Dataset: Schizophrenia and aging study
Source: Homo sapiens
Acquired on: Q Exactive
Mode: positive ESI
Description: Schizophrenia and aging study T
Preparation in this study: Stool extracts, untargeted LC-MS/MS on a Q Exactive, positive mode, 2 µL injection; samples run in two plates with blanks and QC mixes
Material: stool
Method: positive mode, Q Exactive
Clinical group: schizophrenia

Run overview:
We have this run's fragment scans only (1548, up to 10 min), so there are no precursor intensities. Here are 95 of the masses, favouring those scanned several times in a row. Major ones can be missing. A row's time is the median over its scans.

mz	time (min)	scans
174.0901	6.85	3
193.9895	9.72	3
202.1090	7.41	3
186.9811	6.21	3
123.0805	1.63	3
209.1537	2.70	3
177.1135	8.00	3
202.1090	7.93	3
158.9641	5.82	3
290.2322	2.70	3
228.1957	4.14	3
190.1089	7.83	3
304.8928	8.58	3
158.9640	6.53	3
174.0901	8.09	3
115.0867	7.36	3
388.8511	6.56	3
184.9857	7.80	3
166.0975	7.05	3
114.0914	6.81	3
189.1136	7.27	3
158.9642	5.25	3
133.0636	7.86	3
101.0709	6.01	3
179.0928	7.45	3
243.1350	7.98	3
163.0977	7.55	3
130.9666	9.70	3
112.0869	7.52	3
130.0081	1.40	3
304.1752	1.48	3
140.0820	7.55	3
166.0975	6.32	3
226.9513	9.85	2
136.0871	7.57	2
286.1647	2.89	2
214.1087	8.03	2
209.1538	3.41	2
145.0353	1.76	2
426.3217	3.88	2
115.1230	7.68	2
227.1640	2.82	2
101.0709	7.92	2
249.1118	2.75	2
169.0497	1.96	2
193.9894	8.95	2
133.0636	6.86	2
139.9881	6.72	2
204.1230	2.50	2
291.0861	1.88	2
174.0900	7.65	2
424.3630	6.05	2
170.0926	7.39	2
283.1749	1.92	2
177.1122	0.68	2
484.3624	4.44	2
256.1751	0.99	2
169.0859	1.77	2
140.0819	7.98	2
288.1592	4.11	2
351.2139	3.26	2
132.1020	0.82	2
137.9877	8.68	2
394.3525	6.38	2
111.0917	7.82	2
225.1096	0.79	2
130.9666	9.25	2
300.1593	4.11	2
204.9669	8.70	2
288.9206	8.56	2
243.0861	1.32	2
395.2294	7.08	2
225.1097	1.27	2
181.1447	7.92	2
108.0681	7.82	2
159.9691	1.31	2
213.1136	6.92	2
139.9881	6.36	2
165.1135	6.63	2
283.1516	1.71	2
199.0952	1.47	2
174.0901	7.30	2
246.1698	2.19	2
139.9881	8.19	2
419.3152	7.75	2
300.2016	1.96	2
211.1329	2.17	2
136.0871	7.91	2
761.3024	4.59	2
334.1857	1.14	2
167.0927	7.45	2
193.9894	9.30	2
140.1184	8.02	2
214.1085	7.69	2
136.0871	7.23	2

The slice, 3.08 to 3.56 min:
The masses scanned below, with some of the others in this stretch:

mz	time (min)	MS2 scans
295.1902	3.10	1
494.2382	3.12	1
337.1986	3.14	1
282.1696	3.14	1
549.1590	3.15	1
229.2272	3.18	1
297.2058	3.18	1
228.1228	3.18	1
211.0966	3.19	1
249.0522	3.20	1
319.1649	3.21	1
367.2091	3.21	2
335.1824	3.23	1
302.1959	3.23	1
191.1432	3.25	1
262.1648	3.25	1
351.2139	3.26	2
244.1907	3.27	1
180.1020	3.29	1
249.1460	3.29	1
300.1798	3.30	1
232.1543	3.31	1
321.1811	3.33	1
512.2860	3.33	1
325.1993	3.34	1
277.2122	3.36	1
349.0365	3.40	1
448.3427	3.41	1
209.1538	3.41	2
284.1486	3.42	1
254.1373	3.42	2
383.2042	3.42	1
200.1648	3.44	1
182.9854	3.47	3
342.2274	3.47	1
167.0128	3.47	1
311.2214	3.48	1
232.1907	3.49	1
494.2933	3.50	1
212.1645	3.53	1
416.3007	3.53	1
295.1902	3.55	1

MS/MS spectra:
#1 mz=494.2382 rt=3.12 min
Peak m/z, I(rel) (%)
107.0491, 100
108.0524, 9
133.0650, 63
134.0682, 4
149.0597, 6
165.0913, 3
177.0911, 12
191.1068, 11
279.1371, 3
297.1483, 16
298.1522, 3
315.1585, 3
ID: Neutral formula C25H32O9 ([M+NH4]+); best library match 1,7-bis(4-hydroxyphenyl)-5-[(2R,3R,4S,5S,6R)-3,4,5-trihydroxy-6-(hydroxymethyl)oxan-2-yl]oxyheptan-3-one, SMILES OC1C(CO)OC(OC(CCc2ccc(O)cc2)CC(=O)CCc2ccc(O)cc2)C(O)C1O. A positional isomer or stereoisomer could give the same spectrum. Class: Phenylpropanoids and polyketides / Diarylheptanoids.
Fragment ions: 107.0491 C7H7O+; 133.0650 C9H9O+; 149.0597 C9H9O2+; 165.0913 C10H13O2+; 177.0911 C11H13O2+; 191.1068 C12H15O2+; 297.1483 C19H21O3+; 315.1585 C19H23O4+

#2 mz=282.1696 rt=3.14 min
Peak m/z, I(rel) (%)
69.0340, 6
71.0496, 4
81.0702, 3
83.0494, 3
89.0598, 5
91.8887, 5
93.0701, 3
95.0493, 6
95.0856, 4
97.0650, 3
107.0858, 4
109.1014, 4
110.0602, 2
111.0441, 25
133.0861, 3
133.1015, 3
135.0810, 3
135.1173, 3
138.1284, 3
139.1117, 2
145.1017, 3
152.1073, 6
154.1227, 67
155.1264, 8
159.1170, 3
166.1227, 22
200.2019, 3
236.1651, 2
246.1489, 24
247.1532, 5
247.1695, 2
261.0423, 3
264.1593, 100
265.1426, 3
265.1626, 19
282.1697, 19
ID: C15H24NO4+; most likely C15H23NO4 as [M+H]+. No structure assigned.
Fragment ions: 69.0340 C4H5O+; 95.0493 C6H7O+; 95.0856 C7H11+; 107.0858 C8H11+; 109.1014 C8H13+; 111.0441 C6H7O2+; 152.1073 C9H14NO+; 154.1227 C9H16NO+; 166.1227 C10H16NO+; 246.1489 C15H20NO2+ (loss of 2 H2O); 264.1593 C15H22NO3+ (loss of H2O); 282.1697 precursor

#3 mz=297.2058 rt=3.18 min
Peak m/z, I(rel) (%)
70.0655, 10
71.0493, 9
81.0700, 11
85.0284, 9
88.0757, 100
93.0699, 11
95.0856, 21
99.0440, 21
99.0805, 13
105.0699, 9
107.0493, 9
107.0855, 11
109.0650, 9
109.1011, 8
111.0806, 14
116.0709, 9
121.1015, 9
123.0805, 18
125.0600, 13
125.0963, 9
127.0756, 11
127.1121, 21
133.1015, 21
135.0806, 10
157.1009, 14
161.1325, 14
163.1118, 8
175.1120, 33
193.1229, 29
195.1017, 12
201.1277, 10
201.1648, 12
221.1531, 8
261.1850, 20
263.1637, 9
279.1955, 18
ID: Precursor loses H2O to 279.1955, 2 H2O to 261.1850. Low-mass fragments fit 163.1118 C11H15O+, 161.1325 C12H17+, 135.0806 C9H11O+, 133.1015 C10H13+, 127.1121 C8H15O+, 127.0756 C7H11O2+, 125.0963 C8H13O+, 125.0600 C7H9O2+, 123.0805 C8H11O+, 121.1015 C9H13+, 111.0806 C7H11O+, 109.1011 C8H13+, 109.0650 C7H9O+, 107.0855 C8H11+, 107.0493 C7H7O+, 105.0699 C8H9+, 99.0805 C6H11O+, 99.0440 C5H7O2+, 95.0856 C7H11+, 93.0699 C7H9+, 88.0757 C4H10NO+, 85.0284 C4H5O2+, 81.0700 C6H9+, 71.0493 C4H7O+, 70.0655 C4H8N+.

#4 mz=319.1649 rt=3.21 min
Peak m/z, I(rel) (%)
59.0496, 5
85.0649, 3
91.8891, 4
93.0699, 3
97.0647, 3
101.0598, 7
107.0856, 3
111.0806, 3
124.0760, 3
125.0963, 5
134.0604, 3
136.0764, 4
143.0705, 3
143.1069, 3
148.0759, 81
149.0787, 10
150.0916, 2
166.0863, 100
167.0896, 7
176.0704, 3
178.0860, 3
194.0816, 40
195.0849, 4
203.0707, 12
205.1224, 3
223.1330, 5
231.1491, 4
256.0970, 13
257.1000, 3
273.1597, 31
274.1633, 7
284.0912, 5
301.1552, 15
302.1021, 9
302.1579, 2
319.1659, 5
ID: C17H23N2O4+; most likely C17H22N2O4 as [M+H]+. No structure assigned.
Fragment ions: 59.0496 C3H7O+; 101.0598 C5H9O2+; 125.0963 C8H13O+; 148.0759 C9H10NO+; 166.0863 C9H12NO2+; 194.0816 C10H12NO3+; 203.0707 C12H11O3+; 223.1330 C13H19O3+ (loss of C4H4N2O); 256.0970 C15H14NO3+; 273.1597 C16H21N2O2+ (loss of CH2O2); 301.1552 C17H21N2O3+ (loss of H2O); 319.1659 precursor

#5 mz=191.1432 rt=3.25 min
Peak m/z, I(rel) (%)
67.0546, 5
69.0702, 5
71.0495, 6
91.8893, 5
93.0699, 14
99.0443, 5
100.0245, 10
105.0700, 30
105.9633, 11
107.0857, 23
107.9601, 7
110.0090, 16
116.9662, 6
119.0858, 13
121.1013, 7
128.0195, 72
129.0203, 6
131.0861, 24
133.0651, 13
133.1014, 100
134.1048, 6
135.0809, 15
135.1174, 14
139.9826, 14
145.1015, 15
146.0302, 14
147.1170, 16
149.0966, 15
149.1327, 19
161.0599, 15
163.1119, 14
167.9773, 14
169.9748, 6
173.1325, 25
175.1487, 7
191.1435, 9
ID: The ion is C13H19O+.
Fragment ions: 67.0546 C5H7+; 69.0702 C5H9+; 71.0495 C4H7O+; 93.0699 C7H9+ (loss of C6H10O); 105.0700 C8H9+ (loss of C5H10O); 107.0857 C8H11+ (loss of C5H8O); 119.0858 C9H11+ (loss of C4H8O); 121.1013 C9H13+ (loss of C4H6O); 131.0861 C10H11+ (loss of C3H8O); 133.0651 C9H9O+ (loss of C4H10); 133.1014 C10H13+ (loss of C3H6O); 135.0809 C9H11O+ (loss of C4H8); 135.1174 C10H15+ (loss of C3H4O); 145.1015 C11H13+ (loss of C2H6O); 147.1170 C11H15+ (loss of C2H4O); 149.0966 C10H13O+ (loss of C3H6); 149.1327 C11H17+ (loss of C2H2O); 163.1119 C11H15O+ (loss of C2H4); 173.1325 C13H17+ (loss of H2O); 191.1435 precursor

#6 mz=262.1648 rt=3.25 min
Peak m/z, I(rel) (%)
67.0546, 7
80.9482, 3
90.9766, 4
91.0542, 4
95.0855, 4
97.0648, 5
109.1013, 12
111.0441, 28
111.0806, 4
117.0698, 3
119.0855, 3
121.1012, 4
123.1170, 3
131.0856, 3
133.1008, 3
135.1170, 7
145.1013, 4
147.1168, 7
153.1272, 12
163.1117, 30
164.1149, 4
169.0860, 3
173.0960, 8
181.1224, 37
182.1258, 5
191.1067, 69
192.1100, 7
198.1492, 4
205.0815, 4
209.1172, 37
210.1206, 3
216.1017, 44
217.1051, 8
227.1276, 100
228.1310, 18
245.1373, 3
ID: C12H24NO5+; most likely C12H20O5 as [M+NH4]+. No structure assigned.
Fragment ions: 67.0546 C5H7+; 91.0542 C7H7+; 97.0648 C6H9O+; 109.1013 C8H13+; 111.0441 C6H7O2+; 111.0806 C7H11O+; 121.1012 C9H13+; 135.1170 C10H15+; 147.1168 C11H15+; 153.1272 C10H17O+; 163.1117 C11H15O+; 173.0960 C12H13O+; 181.1224 C11H17O2+; 191.1067 C12H15O2+; 198.1492 C11H20NO2+ (loss of CH2O2 + H2O); 209.1172 C12H17O3+ (loss of 2 H2O + NH3); 227.1276 C12H19O4+ (loss of H2O + NH3)

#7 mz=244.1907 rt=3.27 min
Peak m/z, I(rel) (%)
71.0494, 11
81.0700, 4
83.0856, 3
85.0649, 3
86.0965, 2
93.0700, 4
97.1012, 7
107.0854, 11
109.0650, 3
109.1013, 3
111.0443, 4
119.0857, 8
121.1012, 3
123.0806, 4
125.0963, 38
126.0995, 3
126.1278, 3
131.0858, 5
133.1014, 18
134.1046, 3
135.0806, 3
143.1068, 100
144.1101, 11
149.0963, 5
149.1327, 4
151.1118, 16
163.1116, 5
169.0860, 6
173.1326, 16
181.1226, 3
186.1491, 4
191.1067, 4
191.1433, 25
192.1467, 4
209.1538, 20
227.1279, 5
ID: C13H26NO3+; most likely C13H22O3 as [M+NH4]+. No structure assigned.
Fragment ions: 71.0494 C4H7O+; 97.1012 C7H13+; 107.0854 C8H11+; 119.0857 C9H11+; 123.0806 C8H11O+; 125.0963 C8H13O+; 131.0858 C10H11+; 133.1014 C10H13+; 143.1068 C8H15O2+; 149.0963 C10H13O+; 149.1327 C11H17+; 151.1118 C10H15O+; 163.1116 C11H15O+; 173.1326 C13H17+; 191.1433 C13H19O+ (loss of 2 H2O + NH3); 209.1538 C13H21O2+ (loss of H2O + NH3)

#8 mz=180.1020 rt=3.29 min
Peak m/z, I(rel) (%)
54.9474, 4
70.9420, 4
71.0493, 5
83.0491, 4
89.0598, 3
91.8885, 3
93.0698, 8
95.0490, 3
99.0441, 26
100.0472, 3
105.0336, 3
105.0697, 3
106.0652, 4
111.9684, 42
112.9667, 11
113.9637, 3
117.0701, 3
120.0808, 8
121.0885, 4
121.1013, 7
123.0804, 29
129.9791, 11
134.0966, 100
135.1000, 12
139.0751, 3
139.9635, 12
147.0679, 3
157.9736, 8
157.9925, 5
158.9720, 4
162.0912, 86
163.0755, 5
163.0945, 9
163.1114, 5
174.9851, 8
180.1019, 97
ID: C10H14NO2+; most likely C10H13NO2 as [M+H]+. No structure assigned.
Fragment ions: 71.0493 C4H7O+; 93.0698 C7H9+ (loss of C3H5NO2); 99.0441 C5H7O2+ (loss of C5H7N); 120.0808 C8H10N+ (loss of C2H4O2); 121.1013 C9H13+ (loss of CHNO2); 123.0804 C8H11O+ (loss of C2H3NO); 134.0966 C9H12N+ (loss of CH2O2); 162.0912 C10H12NO+ (loss of H2O); 163.0755 C10H11O2+ (loss of NH3); 180.1019 precursor

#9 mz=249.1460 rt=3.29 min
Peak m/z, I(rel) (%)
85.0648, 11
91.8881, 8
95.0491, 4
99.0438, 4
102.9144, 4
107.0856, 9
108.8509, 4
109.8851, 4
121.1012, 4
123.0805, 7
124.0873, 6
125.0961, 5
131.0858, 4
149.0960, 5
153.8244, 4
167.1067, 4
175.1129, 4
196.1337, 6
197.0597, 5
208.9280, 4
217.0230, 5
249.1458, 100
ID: Comes out with scan 7, and together they fit one molecule, C13H22O3, as [M+NH4]+ there and [M+Na]+ here. So this ion is probably C13H22NaO3+.
Fragment ions: 85.0648 C5H9O+; 95.0491 C6H7O+; 99.0438 C5H7O2+; 107.0856 C8H11+; 121.1012 C9H13+; 123.0805 C8H11O+; 125.0961 C8H13O+; 131.0858 C10H11+; 149.0960 C10H13O+; 167.1067 C10H15O2+ (loss of C3H7NaO); 249.1458 precursor

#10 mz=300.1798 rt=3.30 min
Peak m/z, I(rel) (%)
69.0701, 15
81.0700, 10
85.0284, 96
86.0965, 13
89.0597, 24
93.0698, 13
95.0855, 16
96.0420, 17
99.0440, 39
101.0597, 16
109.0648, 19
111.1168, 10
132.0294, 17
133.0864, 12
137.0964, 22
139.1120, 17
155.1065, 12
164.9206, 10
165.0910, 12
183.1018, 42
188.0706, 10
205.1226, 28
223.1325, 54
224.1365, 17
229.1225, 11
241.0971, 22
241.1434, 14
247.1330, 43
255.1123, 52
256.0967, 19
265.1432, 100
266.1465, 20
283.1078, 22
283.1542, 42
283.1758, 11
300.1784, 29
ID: Level 3: CAR 8:2;O | C15H25NO5 | [M+H]+.
Fragment ions: 69.0701 C5H9+; 81.0700 C6H9+; 85.0284 C4H5O2+; 86.0965 C5H12N+; 89.0597 C4H9O2+; 93.0698 C7H9+; 95.0855 C7H11+; 99.0440 C5H7O2+; 101.0597 C5H9O2+; 109.0648 C7H9O+; 111.1168 C8H15+; 132.0294 C4H6NO4+; 133.0864 C6H13O3+; 137.0964 C9H13O+; 139.1120 C9H15O+; 155.1065 C9H15O2+; 165.0910 C10H13O2+; 183.1018 C10H15O3+; 205.1226 C13H17O2+; 223.1325 C13H19O3+ (loss of C2H7NO2); 229.1225 C15H17O2+; 241.1434 C13H21O4+ (loss of C2H5NO); 247.1330 C15H19O3+ (loss of 2 H2O + NH3); 265.1432 C15H21O4+ (loss of H2O + NH3); 283.1542 C15H23O5+ (loss of NH3); 300.1784 precursor

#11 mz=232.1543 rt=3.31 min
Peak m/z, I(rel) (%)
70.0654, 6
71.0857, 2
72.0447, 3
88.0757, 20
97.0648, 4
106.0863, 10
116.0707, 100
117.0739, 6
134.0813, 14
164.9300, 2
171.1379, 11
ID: The ion is C11H22NO4+.
Fragment ions: 70.0654 C4H8N+; 88.0757 C4H10NO+; 106.0863 C4H12NO2+; 116.0707 C5H10NO2+; 134.0813 C5H12NO3+ (loss of C6H10O); 171.1379 C10H19O2+ (loss of CH3NO2)

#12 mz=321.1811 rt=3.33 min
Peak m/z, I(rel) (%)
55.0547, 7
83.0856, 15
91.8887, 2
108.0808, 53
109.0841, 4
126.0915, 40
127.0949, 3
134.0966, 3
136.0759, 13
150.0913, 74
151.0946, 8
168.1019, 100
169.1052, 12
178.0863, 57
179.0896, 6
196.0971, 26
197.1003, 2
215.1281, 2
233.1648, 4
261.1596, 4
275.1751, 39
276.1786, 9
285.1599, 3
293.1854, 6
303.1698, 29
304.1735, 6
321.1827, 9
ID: The ion is C17H25N2O4+.
Fragment ions: 55.0547 C4H7+; 83.0856 C6H11+; 108.0808 C7H10N+; 126.0915 C7H12NO+; 136.0759 C8H10NO+; 150.0913 C9H12NO+; 168.1019 C9H14NO2+; 178.0863 C10H12NO2+; 196.0971 C10H14NO3+; 233.1648 C14H21N2O+ (loss of C3H4O3); 261.1596 C15H21N2O2+ (loss of C2H4O2); 275.1751 C16H23N2O2+ (loss of CH2O2); 293.1854 C16H25N2O3+ (loss of CO); 303.1698 C17H23N2O3+ (loss of H2O); 321.1827 precursor

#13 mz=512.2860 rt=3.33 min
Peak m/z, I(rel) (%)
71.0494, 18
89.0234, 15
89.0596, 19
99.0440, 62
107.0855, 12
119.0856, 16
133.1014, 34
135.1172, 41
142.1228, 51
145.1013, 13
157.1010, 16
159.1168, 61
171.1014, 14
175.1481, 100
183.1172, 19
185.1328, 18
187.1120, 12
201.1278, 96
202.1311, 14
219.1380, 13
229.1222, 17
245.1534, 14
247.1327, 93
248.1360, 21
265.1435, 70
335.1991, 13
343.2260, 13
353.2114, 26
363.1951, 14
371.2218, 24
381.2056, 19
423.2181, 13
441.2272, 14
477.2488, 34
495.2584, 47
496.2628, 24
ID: Precursor loses H2O + NH3 to 477.2488. Ranked ion formulas (unconfirmed): C26H42NO9+, score 0.51. Assuming C26H42NO9+: fragment formulas: 495.2584 C26H39O9+, 477.2488 C26H37O8+, 441.2272 C26H33O6+, 381.2056 C24H29O4+, 371.2218 C23H31O4+, 363.1951 C24H27O3+, 353.2114 C23H29O3+, 343.2260 C22H31O3+, 265.1435 C15H21O4+, 247.1327 C15H19O3+, 245.1534 C16H21O2+, 229.1222 C15H17O2+, 219.1380 C14H19O2+, 201.1278 C14H17O+, 187.1120 C13H15O+, 185.1328 C14H17+, 183.1172 C14H15+, 175.1481 C13H19+, 171.1014 C9H15O3+, 159.1168 C12H15+, 157.1010 C12H13+, 145.1013 C11H13+, 135.1172 C10H15+, 133.1014 C10H13+, 119.0856 C9H11+, 107.0855 C8H11+, 99.0440 C5H7O2+, 89.0596 C4H9O2+, 89.0234 C3H5O3+, 71.0494 C4H7O+.

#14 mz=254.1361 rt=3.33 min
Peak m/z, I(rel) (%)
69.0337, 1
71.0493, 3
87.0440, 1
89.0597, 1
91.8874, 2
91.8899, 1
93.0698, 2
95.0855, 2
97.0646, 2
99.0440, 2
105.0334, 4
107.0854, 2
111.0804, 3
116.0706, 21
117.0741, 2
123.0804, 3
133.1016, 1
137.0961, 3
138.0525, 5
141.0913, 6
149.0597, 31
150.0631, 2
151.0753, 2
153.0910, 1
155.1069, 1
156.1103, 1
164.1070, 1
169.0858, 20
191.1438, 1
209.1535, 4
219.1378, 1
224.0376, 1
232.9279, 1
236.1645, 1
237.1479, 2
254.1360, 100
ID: The ion is C11H21NNaO4+. Another ion of the same compound would help confirm this.
Fragment ions: 71.0493 C4H7O+; 87.0440 C4H7O2+; 89.0597 C4H9O2+; 93.0698 C7H9+; 95.0855 C7H11+; 97.0646 C6H9O+; 99.0440 C5H7O2+; 105.0334 C7H5O+; 107.0854 C8H11+; 111.0804 C7H11O+; 116.0706 C5H10NO2+; 123.0804 C8H11O+; 133.1016 C10H13+; 137.0961 C9H13O+; 138.0525 C5H9NNaO2+; 141.0913 C8H13O2+; 149.0597 C9H9O2+; 151.0753 C9H11O2+; 153.0910 C9H13O2+; 155.1069 C9H15O2+ (loss of C2H6NNaO2); 169.0858 C9H13O3+; 254.1360 precursor

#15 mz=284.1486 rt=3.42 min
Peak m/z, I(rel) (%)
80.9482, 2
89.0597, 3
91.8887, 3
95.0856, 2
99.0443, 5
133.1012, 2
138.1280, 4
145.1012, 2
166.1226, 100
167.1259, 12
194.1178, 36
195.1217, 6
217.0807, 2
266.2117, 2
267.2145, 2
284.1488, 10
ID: Low-mass fragments fit 166.1226 C10H16NO+. Ranked ion formulas (unconfirmed): C14H22NO5+, score 0.36.

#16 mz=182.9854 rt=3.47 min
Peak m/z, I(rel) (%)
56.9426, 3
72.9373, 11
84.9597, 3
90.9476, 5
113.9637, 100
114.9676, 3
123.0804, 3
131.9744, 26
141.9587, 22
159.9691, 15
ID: Likely inorganic or metal-containing ion.

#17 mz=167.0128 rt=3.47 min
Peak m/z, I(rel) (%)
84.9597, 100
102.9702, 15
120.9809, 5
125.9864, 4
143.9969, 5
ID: Likely inorganic or metal-containing ion.

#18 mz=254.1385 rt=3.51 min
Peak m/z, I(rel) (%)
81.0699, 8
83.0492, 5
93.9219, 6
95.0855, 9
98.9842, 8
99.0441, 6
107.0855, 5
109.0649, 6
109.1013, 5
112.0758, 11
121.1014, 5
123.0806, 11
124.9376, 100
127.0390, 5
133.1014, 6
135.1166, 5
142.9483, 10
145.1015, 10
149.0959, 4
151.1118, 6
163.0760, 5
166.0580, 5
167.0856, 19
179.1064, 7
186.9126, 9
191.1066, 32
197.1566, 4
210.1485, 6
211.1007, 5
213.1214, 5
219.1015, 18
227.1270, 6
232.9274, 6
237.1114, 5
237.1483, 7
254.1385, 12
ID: Best ion formula, uncertain: C13H20NO4+.

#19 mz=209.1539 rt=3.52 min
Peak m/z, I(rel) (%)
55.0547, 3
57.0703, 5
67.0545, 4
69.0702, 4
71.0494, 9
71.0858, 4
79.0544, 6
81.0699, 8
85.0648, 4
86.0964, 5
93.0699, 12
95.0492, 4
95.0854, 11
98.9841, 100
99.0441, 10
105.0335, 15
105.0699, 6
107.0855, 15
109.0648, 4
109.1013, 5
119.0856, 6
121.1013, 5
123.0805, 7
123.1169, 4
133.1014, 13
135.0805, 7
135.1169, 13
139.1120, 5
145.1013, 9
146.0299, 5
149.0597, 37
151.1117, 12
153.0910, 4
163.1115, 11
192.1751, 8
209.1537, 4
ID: The ion is C13H21O2+. Some main peaks are unassigned, so the spectrum may be mixed.

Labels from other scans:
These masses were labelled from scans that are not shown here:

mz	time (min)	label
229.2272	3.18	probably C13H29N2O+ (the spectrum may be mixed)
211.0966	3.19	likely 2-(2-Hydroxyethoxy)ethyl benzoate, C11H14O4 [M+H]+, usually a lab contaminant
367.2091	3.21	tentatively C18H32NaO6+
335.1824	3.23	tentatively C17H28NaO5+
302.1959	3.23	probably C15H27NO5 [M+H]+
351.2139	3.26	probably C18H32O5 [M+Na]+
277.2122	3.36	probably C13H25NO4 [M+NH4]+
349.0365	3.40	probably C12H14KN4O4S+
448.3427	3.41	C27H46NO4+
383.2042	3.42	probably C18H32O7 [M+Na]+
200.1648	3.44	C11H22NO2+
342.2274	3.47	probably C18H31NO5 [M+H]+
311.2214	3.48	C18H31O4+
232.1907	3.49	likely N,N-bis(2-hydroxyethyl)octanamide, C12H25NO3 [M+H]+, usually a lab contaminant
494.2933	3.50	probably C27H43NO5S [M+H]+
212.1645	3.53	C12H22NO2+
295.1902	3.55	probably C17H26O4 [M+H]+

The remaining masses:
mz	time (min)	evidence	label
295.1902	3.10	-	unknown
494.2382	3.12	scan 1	putatively 1,7-bis(4-hydroxyphenyl)-5-[(2R,3R,4S,5S,6R)-3,4,5-trihydroxy-6-(hydroxymethyl)oxan-2-yl]oxyheptan-3-one or an isomer, C25H32O9 [M+NH4]+
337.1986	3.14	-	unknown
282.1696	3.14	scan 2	probably C15H23NO4 [M+H]+
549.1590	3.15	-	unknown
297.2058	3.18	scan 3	unknown
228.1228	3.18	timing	probably [M+NH4]+ of the molecule that gives 211.0966 (likely 2-(2-Hydroxyethoxy)ethyl benzoate), usually a lab contaminant
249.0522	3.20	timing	probably [M+K]+ of the molecule that gives 211.0966 (likely 2-(2-Hydroxyethoxy)ethyl benzoate), usually a lab contaminant
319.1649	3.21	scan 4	probably C17H22N2O4 [M+H]+
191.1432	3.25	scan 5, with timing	probably [M+H-2H2O]+ of the molecule that gives 244.1907 (C13H22O3)
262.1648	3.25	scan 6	probably C12H20O5 [M+NH4]+
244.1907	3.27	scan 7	probably C13H22O3 [M+NH4]+
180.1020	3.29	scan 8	probably C10H13NO2 [M+H]+
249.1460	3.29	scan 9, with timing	probably [M+Na]+ of the molecule that gives 244.1907 (C13H22O3)
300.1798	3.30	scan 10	CAR 8:2;O, C15H25NO5 [M+H]+
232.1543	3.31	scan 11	C11H22NO4+
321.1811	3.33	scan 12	C17H25N2O4+
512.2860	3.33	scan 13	unknown
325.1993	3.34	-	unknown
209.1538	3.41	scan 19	probably C13H21O2+ (the spectrum may be mixed)
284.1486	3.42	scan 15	unknown
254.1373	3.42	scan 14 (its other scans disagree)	probably C11H21NNaO4+
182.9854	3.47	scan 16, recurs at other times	probably an inorganic or metal-containing ion (perhaps background, or a peak's tail)
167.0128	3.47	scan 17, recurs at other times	probably an inorganic or metal-containing ion (perhaps background, or a peak's tail)
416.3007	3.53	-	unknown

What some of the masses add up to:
- At 3.19 min, 3 masses probably come from one molecule, likely 2-(2-Hydroxyethoxy)ethyl benzoate (C11H14O4), usually a lab contaminant: 211.0966 [M+H]+, 228.1228 [M+NH4]+ and 249.0522 [M+K]+.
- At 3.27 min, 3 masses probably come from one molecule, C13H22O3: 244.1907 [M+NH4]+, 249.1460 [M+Na]+ and 191.1432 [M+H-2H2O]+.